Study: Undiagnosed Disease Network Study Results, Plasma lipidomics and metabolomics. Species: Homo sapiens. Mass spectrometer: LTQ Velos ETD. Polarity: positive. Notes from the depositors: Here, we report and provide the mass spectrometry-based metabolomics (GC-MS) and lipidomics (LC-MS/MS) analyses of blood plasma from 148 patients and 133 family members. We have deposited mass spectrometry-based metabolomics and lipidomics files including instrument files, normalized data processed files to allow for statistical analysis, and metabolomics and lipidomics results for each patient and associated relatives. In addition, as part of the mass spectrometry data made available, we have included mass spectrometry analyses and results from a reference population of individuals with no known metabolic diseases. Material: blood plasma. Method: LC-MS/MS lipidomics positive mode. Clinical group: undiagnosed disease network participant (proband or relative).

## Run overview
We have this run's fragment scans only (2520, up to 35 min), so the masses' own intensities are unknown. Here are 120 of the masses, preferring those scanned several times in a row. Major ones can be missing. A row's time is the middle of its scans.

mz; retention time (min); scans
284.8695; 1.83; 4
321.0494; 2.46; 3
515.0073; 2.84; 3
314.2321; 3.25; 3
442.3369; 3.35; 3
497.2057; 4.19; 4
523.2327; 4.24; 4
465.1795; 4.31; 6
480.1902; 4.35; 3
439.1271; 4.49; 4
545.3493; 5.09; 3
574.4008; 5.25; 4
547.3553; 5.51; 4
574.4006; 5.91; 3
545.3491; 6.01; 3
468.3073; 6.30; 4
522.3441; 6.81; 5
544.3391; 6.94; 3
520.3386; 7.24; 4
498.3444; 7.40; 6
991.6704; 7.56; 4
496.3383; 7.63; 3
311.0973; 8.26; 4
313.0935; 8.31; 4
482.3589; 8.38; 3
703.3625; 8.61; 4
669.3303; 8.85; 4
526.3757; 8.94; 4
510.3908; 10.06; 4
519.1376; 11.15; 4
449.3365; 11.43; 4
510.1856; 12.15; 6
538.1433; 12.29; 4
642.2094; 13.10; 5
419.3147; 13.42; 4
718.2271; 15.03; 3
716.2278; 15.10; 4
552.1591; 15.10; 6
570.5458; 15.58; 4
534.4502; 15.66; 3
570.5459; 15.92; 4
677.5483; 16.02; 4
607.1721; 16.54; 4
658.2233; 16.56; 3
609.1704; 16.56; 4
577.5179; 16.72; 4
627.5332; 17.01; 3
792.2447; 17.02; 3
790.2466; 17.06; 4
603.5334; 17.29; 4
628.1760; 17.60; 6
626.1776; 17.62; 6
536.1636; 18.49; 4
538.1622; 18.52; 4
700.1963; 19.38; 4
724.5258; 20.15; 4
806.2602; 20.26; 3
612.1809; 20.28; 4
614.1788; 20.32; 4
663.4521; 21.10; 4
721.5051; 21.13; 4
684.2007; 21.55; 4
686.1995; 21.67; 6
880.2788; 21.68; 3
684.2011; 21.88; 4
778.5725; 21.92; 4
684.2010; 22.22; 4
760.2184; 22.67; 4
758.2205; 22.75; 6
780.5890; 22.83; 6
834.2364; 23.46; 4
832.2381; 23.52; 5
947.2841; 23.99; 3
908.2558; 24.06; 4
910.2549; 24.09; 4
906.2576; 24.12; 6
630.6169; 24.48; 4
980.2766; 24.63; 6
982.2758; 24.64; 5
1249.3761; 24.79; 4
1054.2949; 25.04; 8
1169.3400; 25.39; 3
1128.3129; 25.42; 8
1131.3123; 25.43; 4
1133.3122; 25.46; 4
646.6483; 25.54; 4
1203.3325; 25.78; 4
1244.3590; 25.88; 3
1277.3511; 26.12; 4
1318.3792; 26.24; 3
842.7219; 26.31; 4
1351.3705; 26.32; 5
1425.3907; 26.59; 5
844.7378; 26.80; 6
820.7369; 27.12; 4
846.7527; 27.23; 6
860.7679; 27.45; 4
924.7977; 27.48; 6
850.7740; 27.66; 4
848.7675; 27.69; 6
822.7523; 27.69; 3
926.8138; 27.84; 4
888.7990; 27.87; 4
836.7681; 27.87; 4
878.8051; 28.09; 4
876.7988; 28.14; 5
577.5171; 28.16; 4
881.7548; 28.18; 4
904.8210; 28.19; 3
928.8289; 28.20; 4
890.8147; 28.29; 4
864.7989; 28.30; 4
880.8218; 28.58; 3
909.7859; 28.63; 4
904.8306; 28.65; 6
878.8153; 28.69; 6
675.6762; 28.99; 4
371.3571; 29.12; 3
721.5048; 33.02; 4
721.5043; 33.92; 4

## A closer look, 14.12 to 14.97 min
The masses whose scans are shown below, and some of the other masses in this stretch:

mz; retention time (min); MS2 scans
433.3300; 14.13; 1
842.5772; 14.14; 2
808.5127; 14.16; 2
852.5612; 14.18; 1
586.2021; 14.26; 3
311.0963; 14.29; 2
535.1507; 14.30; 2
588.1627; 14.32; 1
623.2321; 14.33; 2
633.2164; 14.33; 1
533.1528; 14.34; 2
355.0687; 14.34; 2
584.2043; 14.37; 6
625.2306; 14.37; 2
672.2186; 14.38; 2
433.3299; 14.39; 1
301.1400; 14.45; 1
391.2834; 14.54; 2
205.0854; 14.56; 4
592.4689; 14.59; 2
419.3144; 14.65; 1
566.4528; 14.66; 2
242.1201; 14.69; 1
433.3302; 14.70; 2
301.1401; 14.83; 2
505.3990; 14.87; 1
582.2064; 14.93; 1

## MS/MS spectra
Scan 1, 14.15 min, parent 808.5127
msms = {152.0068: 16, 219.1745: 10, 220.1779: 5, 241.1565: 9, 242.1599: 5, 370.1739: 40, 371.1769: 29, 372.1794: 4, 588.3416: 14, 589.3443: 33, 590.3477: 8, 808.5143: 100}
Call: Best ion formula, uncertain: C48H69N3NaO6+. What was isolated is the M+2 isotope of that ion.

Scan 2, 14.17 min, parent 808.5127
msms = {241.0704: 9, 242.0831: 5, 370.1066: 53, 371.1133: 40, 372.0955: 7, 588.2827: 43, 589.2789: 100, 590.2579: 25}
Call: Best ion formula, uncertain: C48H69N3NaO6+. What was isolated is the M+2 isotope of that ion.

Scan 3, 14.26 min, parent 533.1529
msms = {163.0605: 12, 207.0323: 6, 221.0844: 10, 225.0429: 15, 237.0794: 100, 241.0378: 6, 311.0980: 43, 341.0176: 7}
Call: Ranked ion formulas (unconfirmed): C20H29N4O11S+, score 0.24.

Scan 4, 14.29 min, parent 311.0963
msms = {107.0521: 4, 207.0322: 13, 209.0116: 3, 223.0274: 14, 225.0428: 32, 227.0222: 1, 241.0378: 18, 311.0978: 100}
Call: Likely siloxane background ion.

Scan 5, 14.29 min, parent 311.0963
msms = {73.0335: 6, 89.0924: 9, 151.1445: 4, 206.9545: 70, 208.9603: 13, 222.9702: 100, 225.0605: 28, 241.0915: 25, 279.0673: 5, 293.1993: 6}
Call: Likely siloxane background ion. This scan alone may not settle the call.

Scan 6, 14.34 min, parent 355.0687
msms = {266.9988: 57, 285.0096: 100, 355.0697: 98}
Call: Likely siloxane background ion.

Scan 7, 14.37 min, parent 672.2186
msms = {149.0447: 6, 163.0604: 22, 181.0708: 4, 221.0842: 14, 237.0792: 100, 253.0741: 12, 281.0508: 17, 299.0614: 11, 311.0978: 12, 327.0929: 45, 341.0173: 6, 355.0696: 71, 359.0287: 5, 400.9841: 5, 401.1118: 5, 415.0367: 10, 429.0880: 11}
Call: Low-mass fragments fit 163.0604 C6H11O5+, 149.0447 C5H9O5+.

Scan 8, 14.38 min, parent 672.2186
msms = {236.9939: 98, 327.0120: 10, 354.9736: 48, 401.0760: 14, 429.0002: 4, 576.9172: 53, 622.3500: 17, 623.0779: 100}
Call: Likely siloxane background ion. This scan alone may not settle the call.

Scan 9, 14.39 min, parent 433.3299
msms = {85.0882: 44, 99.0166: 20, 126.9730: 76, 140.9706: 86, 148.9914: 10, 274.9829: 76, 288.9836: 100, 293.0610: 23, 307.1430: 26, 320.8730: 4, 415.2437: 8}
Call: Best ion formula, uncertain: C27H45O4+. This scan alone may not settle the call. Much of the strong signal is not assigned to this ion.

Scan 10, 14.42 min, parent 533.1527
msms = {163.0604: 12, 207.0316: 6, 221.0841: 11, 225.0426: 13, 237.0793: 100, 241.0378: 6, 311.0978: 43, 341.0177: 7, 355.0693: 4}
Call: Ranked ion formulas (unconfirmed): C20H29N4O11S+, score 0.09. Low-mass fragments fit 163.0604 C6H11O5+.

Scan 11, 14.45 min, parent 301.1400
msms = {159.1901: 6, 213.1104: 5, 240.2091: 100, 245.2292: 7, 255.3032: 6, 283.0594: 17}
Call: Composition C16H22NaO4+; not identified further. Another ion of the same compound would help confirm this.

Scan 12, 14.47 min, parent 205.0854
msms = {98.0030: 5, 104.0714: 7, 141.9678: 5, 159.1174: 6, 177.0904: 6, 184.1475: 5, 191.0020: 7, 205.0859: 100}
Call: Best ion formula, uncertain: C12H13O3+. This scan alone may not settle the call.

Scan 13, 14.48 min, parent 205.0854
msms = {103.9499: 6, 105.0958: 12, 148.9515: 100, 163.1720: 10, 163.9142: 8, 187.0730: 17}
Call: Best ion formula, uncertain: C12H13O3+. This scan alone may not settle the call. Much of the strong signal is not assigned to this ion.

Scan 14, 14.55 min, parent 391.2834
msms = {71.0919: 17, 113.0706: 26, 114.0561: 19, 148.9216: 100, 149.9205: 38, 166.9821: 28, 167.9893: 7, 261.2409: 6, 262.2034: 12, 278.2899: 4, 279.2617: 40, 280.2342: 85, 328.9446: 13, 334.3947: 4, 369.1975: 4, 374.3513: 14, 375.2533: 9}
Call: Best ion formula, uncertain: C24H39O4+. Much of the strong signal is not assigned to this ion.

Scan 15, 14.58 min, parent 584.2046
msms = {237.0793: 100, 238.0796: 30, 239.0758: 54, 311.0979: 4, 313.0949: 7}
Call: Ranked ion formulas (unconfirmed): C29H34N3O8S+, score 0.20.

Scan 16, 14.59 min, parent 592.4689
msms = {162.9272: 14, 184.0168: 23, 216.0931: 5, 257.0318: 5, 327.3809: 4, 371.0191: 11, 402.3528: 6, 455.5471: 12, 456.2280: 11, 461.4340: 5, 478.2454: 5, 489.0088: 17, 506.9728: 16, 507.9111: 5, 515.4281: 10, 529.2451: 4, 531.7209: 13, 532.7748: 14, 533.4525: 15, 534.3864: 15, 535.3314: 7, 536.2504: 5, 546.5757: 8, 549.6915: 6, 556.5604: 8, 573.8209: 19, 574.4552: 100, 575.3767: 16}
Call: Composition C32H67NO6P+; not identified further. This scan alone may not settle the call.

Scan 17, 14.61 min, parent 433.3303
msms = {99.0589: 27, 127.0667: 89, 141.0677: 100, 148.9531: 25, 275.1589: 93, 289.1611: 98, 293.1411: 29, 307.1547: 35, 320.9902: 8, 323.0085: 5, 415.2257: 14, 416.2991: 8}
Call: Best ion formula, uncertain: C27H45O4+. This scan alone may not settle the call. Much of the strong signal is not assigned to this ion.

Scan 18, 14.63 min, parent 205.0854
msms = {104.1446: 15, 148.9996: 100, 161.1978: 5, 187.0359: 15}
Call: Best ion formula, uncertain: C12H13O3+. This scan alone may not settle the call. Much of the strong signal is not assigned to this ion.

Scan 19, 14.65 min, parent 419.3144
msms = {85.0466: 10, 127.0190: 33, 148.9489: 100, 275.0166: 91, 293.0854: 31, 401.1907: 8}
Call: Composition C26H43O4+; not identified further. This scan alone may not settle the call. Much of the strong signal is not assigned to this ion.

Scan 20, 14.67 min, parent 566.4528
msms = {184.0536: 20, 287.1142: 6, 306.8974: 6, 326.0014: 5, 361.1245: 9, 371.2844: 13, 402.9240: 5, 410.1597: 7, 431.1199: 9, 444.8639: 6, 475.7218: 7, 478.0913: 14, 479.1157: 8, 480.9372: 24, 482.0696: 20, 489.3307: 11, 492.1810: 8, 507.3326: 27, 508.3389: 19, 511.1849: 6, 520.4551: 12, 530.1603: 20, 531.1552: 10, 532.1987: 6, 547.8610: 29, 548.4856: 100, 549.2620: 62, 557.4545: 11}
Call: Composition C30H65NO6P+; not identified further. This scan alone may not settle the call. Much of the strong signal is not assigned to this ion.

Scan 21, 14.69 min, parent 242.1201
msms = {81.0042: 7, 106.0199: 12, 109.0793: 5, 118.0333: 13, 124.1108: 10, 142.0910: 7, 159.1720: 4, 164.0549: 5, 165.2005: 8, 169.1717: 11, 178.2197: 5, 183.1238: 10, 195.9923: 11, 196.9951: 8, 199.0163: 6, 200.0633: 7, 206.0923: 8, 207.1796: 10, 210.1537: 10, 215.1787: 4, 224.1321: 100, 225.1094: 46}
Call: Best ion formula, uncertain: C12H20NO2S+. This scan alone may not settle the call. Much of the strong signal is not assigned to this ion.

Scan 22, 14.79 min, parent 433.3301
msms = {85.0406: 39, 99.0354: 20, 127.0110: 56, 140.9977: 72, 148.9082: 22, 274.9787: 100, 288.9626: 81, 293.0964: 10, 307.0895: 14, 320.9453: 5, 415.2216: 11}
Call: Best ion formula, uncertain: C27H45O4+. This scan alone may not settle the call. Much of the strong signal is not assigned to this ion.

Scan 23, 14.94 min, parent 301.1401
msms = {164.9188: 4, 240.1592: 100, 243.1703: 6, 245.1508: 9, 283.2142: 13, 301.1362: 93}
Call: Best ion formula, uncertain: C16H22NaO4+. This scan alone may not settle the call.

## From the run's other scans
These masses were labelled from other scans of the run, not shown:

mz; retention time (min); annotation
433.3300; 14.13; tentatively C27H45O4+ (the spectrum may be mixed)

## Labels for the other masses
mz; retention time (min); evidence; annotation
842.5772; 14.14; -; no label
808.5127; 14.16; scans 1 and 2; perhaps an isotope peak of C48H69N3NaO6+
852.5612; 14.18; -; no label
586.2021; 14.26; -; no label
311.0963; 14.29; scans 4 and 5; probably a siloxane background ion
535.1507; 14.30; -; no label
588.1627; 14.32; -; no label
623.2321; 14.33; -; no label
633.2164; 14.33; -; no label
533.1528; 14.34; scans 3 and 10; no label
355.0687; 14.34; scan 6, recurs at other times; probably a siloxane background ion (perhaps background, or a peak's tail)
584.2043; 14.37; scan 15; no label
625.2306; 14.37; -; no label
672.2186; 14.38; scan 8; probably a siloxane background ion
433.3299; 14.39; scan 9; tentatively C27H45O4+ (the spectrum may be mixed)
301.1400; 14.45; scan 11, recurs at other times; probably C16H22NaO4+ (perhaps background, or a peak's tail)
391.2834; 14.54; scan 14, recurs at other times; tentatively C24H39O4+ (the spectrum may be mixed) (perhaps background, or a peak's tail)
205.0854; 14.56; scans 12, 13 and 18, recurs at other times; tentatively C12H13O3+ (perhaps background, or a peak's tail)
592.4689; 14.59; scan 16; probably C32H67NO6P+
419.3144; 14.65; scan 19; probably C26H43O4+ (the spectrum may be mixed)
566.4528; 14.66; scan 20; probably C30H65NO6P+ (the spectrum may be mixed)
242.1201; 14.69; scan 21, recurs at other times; tentatively C12H20NO2S+ (the spectrum may be mixed) (perhaps background, or a peak's tail)
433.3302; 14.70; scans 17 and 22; tentatively C27H45O4+ (the spectrum may be mixed)
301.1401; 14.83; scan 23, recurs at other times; tentatively C16H22NaO4+ (perhaps background, or a peak's tail)
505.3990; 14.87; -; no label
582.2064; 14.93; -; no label